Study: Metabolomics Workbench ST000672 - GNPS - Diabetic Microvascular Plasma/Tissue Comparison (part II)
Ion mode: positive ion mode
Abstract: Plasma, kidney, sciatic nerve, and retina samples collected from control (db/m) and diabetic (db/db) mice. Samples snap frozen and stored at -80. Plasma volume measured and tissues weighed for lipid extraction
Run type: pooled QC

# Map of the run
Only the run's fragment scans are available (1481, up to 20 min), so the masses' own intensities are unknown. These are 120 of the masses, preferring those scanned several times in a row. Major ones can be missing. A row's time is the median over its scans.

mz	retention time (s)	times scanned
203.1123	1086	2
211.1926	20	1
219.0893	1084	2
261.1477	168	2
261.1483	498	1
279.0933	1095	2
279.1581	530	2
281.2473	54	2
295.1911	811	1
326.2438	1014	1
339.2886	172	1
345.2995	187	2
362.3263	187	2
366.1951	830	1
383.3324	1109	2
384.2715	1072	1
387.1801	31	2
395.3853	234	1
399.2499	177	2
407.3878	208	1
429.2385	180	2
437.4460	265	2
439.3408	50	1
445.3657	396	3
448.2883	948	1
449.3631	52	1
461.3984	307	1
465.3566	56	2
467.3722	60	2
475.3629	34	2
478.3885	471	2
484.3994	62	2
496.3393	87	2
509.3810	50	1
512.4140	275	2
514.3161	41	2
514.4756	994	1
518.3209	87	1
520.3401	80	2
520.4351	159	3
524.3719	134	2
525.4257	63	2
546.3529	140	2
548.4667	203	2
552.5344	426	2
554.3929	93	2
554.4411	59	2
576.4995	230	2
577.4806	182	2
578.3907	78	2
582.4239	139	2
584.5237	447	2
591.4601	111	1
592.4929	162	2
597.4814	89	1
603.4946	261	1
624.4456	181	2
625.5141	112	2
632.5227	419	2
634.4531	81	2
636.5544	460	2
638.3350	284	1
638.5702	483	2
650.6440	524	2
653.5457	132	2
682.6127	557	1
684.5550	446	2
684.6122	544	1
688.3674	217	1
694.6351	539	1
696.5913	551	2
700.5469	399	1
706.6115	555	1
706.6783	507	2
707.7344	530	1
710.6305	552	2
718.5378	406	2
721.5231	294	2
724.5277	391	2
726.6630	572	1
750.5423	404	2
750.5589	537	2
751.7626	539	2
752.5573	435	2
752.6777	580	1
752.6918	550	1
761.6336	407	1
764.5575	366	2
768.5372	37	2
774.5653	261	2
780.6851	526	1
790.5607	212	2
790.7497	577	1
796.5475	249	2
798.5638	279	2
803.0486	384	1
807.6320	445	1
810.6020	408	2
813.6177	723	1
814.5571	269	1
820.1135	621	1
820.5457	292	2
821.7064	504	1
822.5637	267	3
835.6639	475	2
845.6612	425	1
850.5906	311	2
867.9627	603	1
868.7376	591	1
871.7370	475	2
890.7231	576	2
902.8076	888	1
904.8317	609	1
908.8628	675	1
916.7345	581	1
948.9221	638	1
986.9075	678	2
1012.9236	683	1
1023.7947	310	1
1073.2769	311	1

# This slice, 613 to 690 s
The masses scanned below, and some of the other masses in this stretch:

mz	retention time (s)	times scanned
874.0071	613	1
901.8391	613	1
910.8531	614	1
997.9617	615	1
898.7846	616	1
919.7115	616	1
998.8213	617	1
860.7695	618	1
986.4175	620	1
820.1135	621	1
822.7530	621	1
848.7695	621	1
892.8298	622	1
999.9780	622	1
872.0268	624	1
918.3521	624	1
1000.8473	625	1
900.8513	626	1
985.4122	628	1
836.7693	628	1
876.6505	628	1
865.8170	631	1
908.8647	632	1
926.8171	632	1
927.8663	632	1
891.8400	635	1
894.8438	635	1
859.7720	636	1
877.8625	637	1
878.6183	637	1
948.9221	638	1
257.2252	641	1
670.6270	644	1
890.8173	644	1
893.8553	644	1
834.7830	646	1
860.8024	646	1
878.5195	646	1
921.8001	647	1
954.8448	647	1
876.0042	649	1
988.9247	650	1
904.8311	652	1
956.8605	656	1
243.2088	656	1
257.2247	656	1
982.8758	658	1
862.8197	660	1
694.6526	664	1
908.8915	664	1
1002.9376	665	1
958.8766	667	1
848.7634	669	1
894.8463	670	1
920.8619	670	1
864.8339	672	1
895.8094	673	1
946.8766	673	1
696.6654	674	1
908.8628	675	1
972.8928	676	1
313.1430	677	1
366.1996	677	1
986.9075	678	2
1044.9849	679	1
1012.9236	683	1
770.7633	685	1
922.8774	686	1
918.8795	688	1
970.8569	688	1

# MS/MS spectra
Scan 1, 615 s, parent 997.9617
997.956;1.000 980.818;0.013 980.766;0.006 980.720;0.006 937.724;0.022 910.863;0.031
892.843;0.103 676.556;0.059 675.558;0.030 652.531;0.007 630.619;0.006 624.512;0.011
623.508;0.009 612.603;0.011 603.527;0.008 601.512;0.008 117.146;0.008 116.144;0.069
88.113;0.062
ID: Low-mass fragments fit 116.144 C7H18N+, 88.113 C5H14N+. Formula: undetermined. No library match.

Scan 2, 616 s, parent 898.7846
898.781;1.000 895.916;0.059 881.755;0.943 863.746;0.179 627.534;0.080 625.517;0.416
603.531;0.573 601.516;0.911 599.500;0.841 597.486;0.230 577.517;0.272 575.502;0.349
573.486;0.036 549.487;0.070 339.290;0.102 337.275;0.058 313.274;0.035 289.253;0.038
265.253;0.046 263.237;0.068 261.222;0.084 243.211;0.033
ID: [M+NH4]+ of TG 54:5, C57H100O6 (rule-based lipid annotation). Sum composition; the individual chains are not resolved.
Peaks: m/z 261.222 C18H29O+; m/z 263.237 C18H31O+; m/z 265.253 C18H33O+; m/z 289.253 C20H33O+; m/z 337.275 C21H37O3+; m/z 339.290 C21H39O3+; m/z 549.487 C35H65O4+; m/z 575.502 C37H67O4+; m/z 577.517 C37H69O4+; m/z 597.486 C39H65O4+; m/z 625.517 C41H69O4+; m/z 627.534 C41H71O4+; m/z 863.746 C57H99O5+ (H2O + NH3 lost); m/z 898.781 C57H104NO6+ (precursor)

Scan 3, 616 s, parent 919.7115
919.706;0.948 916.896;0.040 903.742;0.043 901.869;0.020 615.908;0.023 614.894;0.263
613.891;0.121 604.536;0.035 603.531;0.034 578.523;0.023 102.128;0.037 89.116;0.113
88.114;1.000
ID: Comes out with scan 2, and together they fit one molecule, C57H100O6, as [M+NH4]+ there and [M+K]+ here. The ion is then C57H100KO6+.

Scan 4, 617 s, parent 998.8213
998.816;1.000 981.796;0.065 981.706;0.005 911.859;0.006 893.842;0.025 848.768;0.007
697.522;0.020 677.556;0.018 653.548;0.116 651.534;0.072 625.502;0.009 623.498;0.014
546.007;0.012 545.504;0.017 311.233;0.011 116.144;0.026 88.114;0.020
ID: Ion formula C65H108NO6+; adduct and structure open. (p = 0.94). Likely class: Glycerolipids. A better scan would help confirm this.
Peaks: m/z 625.502 C44H65O2+; m/z 651.534 C43H71O4+; m/z 653.548 C43H73O4+; m/z 697.522 C47H69O4+; m/z 981.796 C65H105O6+ (NH3 lost); m/z 998.816 C65H108NO6+ (precursor)

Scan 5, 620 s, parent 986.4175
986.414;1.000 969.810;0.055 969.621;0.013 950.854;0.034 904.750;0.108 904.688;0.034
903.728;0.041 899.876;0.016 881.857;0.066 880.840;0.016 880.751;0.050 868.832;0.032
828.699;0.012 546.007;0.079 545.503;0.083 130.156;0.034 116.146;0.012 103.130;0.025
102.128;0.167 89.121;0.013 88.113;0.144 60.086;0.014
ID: Low-mass fragments fit 102.128 C6H16N+, 88.113 C5H14N+. Formula: undetermined. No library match.

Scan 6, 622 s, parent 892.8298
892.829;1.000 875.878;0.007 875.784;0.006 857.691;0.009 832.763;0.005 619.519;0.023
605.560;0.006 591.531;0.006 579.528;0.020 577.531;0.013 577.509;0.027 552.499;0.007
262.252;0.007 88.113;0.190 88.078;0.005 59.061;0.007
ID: Best ion formula, uncertain: C56H110NO6+. (p = 0.90). Likely class: Glycerolipids. A better scan would help confirm this.
Peaks: m/z 577.509 C36H67NO4+•; m/z 892.829 C56H110NO6+ (precursor)

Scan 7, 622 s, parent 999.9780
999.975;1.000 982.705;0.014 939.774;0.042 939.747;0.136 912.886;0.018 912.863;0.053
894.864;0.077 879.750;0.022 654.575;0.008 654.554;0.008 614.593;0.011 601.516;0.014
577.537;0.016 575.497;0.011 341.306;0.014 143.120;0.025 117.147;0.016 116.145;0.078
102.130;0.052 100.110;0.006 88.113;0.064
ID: Low-mass fragments fit 116.145 C7H18N+, 88.113 C5H14N+. Formula: undetermined. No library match.

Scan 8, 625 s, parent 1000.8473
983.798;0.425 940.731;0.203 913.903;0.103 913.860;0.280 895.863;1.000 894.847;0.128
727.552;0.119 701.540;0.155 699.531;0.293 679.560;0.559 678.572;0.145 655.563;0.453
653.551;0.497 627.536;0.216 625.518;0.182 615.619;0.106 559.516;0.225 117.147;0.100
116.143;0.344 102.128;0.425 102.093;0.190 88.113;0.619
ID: Best ion formula, uncertain: C60H115NNaO8+. This ion alone may not settle the call. (p = 0.53).
Peaks: m/z 102.128 C6H16N+; m/z 116.143 C7H18N+; m/z 625.518 C39H70NaO4+; m/z 627.536 C39H72NaO4+; m/z 653.551 C41H74NaO4+; m/z 655.563 C41H76NaO4+; m/z 894.847 C56H112NO6+

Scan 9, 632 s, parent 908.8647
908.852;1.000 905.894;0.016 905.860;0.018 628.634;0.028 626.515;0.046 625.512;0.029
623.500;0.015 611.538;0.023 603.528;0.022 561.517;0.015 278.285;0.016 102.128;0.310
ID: Ion formula C57H114NO6+; adduct and structure open. (p = 0.93).
Peaks: m/z 278.285 C19H36N+

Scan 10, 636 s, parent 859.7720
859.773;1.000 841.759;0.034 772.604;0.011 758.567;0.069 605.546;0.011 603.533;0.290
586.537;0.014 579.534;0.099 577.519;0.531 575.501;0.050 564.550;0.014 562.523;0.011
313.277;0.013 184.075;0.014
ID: Likely formula C55H102O6 ([M+H]+, ion C55H103O6+). (p = 0.97). Likely class: Glycerolipids.
Peaks: m/z 575.501 C37H67O4+; m/z 577.519 C37H69O4+; m/z 579.534 C37H71O4+; m/z 603.533 C39H71O4+; m/z 859.773 C55H103O6+ (precursor)

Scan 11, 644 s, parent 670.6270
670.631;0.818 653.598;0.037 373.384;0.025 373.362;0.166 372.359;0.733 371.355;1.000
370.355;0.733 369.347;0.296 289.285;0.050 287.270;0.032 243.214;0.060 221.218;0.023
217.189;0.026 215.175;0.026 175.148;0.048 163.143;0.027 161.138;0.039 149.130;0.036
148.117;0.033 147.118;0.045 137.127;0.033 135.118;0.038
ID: Ranked ion formulas (unconfirmed): C43H80N3O2+, score 0.20. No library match.

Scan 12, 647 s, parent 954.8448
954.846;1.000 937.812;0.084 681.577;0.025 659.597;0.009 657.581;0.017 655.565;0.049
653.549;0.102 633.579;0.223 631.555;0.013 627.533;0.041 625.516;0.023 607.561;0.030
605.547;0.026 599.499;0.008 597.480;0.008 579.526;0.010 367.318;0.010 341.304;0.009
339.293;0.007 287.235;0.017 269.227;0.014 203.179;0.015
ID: Ion formula C61H112NO6+; adduct and structure open. (p = 1.00). Likely class: Glycerolipids.
Peaks: m/z 203.179 C15H23+; m/z 269.227 C20H29+; m/z 341.304 C21H41O3+; m/z 625.516 C41H69O4+; m/z 627.533 C41H71O4+; m/z 633.579 C41H77O4+; m/z 653.549 C43H73O4+; m/z 655.565 C43H75O4+; m/z 657.581 C43H77O4+; m/z 659.597 C43H79O4+; m/z 954.846 C61H112NO6+ (precursor)

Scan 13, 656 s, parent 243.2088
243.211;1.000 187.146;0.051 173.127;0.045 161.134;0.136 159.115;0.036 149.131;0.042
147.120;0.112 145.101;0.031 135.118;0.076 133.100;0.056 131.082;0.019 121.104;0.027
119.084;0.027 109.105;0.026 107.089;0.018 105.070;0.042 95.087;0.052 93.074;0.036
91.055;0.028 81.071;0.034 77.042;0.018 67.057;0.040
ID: Best ion formula, uncertain: C18H27+. A better scan would help confirm this.

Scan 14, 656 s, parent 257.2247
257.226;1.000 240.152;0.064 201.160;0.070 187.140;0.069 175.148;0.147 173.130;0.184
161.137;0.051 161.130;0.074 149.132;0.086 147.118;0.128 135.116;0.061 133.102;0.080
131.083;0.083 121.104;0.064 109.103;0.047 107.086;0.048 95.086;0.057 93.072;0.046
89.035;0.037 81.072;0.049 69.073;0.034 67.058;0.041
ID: Best ion formula, uncertain: C19H29+. The call may need more than this one scan.

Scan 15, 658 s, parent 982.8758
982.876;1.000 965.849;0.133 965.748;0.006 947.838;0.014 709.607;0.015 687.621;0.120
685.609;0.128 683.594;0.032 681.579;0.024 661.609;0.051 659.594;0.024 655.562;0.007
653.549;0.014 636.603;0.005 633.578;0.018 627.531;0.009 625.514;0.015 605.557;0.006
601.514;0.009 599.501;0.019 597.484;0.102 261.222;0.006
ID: The ion is best explained as C63H116NO6+.
Peaks: m/z 261.222 C18H29O+; m/z 599.501 C39H67O4+; m/z 653.549 C43H73O4+; m/z 681.579 C45H77O4+; m/z 687.621 C44H81NO4+•; m/z 947.838 C63H111O5+ (H2O + NH3 lost); m/z 965.849 C63H113O6+ (NH3 lost); m/z 982.876 C63H116NO6+ (precursor)

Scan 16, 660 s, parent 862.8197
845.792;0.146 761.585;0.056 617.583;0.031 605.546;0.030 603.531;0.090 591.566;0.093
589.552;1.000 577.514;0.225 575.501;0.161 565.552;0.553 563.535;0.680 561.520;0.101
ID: Best ion formula, uncertain: C55H108NO5+. This ion alone may not settle the call.

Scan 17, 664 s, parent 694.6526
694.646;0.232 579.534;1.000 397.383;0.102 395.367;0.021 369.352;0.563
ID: CE 20:2, C47H80O2, [M+NH4]+; cholesteryl ester by its class-specific fragments.
Peaks: m/z 369.352 C27H45+; m/z 397.383 C29H49+; m/z 694.646 C47H84NO2+ (precursor)

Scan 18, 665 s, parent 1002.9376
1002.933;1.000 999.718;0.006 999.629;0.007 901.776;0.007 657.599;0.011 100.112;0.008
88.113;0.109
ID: Low-mass fragments fit 100.112 C6H14N+, 88.113 C5H14N+. Formula: undetermined. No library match.

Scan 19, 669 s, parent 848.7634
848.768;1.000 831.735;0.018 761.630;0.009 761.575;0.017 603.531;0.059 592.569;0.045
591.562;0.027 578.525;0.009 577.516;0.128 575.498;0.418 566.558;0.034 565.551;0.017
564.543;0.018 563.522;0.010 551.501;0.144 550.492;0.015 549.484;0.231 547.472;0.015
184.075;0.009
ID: Best ion formula, uncertain: C53H100NO6+. The selected precursor is its M+2 isotope peak.

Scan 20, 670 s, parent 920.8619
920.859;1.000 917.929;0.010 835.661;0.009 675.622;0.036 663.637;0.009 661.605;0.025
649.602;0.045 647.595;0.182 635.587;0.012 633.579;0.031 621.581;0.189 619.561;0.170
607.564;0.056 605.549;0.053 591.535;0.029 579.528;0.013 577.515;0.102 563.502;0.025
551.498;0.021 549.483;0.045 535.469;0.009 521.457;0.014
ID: Ion formula C58H114NO6+; adduct and structure open. (p = 1.00). Likely class: Glycerolipids.
Peaks: m/z 521.457 C33H61O4+; m/z 563.502 C36H67O4+; m/z 591.535 C38H71O4+; m/z 605.549 C39H73O4+; m/z 607.564 C39H75O4+; m/z 621.581 C40H77O4+; m/z 633.579 C41H77O4+; m/z 647.595 C42H79O4+; m/z 661.605 C42H79NO4+•; m/z 920.859 C58H114NO6+ (precursor)

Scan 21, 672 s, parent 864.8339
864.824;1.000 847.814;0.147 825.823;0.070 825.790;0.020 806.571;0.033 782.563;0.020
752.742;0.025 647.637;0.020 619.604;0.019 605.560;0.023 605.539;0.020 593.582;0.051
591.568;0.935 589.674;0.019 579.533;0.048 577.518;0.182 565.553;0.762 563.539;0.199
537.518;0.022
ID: Ion formula C55H110NO5+; adduct and structure open. A better scan would help confirm this.

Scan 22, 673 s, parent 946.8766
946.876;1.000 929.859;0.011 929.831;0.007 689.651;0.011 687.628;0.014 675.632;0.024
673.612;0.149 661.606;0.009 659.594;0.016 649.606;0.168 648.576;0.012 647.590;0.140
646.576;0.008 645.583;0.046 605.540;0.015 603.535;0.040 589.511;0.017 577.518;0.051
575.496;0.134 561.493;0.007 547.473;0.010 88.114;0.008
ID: Ion formula C60H116NO6+; adduct and structure open. (p = 1.00). Likely class: Glycerolipids.
Peaks: m/z 547.473 C35H63O4+; m/z 577.518 C37H69O4+; m/z 603.535 C39H71O4+; m/z 645.583 C42H77O4+; m/z 646.576 C41H76NO4+; m/z 647.590 C41H77NO4+•; m/z 673.612 C44H81O4+; m/z 675.632 C44H83O4+; m/z 687.628 C45H83O4+; m/z 929.859 C60H113O6+ (NH3 lost); m/z 946.876 C60H116NO6+ (precursor)

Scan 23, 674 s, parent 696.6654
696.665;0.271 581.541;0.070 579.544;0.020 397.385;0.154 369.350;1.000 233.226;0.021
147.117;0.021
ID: cholesteryl ester; CE 20:1; C47H82O2; [M+NH4]+.
Peaks: m/z 369.350 C27H45+; m/z 397.385 C29H49+; m/z 696.665 C47H86NO2+ (precursor)

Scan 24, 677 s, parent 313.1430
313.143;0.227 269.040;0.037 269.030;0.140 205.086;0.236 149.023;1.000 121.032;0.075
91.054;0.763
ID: [M+H]+ of C19H20O4; probably Benzyl butyl phthalate, CCCCOC(=O)c1ccccc1C(=O)OCc1ccccc1 or a near isomer. (p = 0.81). Likely class: Benzene and substituted derivatives.
Structure candidates for C19H20O4 [M+H]+, most likely first: Benzyl butyl phthalate, CCCCOC(=O)c1ccccc1C(=O)OCc1ccccc1: 45%; not listed: 55%
Peaks: m/z 91.054 C7H7+; m/z 149.023 C8H5O3+; m/z 205.086 C12H13O3+; m/z 313.143 C19H21O4+ (precursor)

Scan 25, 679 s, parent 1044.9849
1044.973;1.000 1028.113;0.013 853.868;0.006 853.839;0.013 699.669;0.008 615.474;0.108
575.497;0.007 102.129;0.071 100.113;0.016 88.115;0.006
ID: Low-mass fragments fit 102.129 C6H16N+, 100.113 C6H14N+. Formula: undetermined. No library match.

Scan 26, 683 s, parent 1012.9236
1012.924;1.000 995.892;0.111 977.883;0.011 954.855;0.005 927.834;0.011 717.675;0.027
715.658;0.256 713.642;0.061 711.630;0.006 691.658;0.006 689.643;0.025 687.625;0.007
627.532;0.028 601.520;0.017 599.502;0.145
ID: Ion formula C65H122NO6+; adduct and structure open. (p = 1.00). Likely class: Glycerolipids.
Peaks: m/z 599.502 C39H67O4+; m/z 601.520 C39H69O4+; m/z 627.532 C41H71O4+; m/z 689.643 C45H85O4+; m/z 713.642 C47H85O4+; m/z 715.658 C47H87O4+; m/z 717.675 C47H89O4+; m/z 927.834 C60H111O6+ (C5H11N lost); m/z 1012.924 C65H122NO6+ (precursor)

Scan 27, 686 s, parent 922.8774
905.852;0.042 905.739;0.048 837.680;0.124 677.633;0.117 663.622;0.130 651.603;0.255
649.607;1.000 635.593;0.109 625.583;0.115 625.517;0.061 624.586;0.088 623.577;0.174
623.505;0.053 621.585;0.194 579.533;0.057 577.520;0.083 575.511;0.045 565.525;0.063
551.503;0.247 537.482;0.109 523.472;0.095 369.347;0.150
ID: Ion formula C58H116NO6+; adduct and structure open. A better scan would help confirm this.

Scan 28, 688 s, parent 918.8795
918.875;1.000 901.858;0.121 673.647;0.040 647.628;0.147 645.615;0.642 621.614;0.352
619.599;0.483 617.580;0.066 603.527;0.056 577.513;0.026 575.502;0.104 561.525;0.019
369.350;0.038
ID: Precursor loses NH3 to 901.858. Formula: undetermined. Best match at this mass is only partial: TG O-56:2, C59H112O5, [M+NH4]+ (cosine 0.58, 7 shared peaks).

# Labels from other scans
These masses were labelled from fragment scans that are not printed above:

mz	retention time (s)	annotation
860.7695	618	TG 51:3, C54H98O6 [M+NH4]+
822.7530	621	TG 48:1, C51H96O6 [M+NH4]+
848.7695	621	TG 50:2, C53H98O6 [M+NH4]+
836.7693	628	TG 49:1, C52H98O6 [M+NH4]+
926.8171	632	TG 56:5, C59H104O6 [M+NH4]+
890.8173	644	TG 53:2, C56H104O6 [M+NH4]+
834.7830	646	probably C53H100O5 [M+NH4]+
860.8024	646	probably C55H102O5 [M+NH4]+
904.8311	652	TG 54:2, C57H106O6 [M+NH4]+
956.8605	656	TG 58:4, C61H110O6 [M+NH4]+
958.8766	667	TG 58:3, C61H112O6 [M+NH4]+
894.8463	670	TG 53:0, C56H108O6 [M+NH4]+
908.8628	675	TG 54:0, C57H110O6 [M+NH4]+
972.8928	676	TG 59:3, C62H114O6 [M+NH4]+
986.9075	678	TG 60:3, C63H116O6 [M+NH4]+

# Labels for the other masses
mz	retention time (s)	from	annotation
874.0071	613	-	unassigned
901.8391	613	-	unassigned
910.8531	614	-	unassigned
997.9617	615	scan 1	unassigned
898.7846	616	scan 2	TG 54:5, C57H100O6 [M+NH4]+
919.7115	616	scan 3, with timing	probably [M+K]+ of the molecule that gives 898.7846 (TG 54:5)
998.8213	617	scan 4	probably C65H108NO6+
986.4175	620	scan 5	unassigned
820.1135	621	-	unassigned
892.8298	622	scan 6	tentatively C56H110NO6+
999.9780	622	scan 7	unassigned
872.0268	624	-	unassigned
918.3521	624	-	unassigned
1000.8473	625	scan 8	tentatively C60H115NNaO8+
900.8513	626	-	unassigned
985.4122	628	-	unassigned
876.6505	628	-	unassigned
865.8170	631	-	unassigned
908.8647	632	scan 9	C57H114NO6+
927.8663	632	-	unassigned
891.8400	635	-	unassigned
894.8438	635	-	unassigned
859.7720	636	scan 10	probably C55H102O6 [M+H]+
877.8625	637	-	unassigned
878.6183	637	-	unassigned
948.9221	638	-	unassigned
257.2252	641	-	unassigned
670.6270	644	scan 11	unassigned
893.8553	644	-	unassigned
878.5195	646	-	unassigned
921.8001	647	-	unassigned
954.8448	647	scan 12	C61H112NO6+
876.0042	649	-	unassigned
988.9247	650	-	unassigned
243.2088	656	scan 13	tentatively C18H27+
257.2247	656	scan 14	tentatively C19H29+
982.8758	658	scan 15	C63H116NO6+
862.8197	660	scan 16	tentatively C55H108NO5+
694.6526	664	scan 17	CE 20:2, C47H80O2 [M+NH4]+
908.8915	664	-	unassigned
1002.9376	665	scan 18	unassigned
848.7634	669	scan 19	perhaps an isotope peak of C53H100NO6+
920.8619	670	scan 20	C58H114NO6+
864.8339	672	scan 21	probably C55H110NO5+
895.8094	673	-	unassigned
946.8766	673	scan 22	C60H116NO6+
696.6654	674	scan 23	CE 20:1, C47H82O2 [M+NH4]+
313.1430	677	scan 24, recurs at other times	likely Benzyl butyl phthalate or an isomer, C19H20O4 [M+H]+, usually a lab contaminant (perhaps background, or a peak's tail)
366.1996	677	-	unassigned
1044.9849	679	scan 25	unassigned
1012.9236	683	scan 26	C65H122NO6+
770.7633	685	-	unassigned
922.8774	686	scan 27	probably C58H116NO6+
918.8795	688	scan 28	unassigned
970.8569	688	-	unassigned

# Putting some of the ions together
- At 616 s, 2 masses probably come from one molecule, TG 54:5 (C57H100O6): 898.7846 [M+NH4]+ and 919.7115 [M+K]+.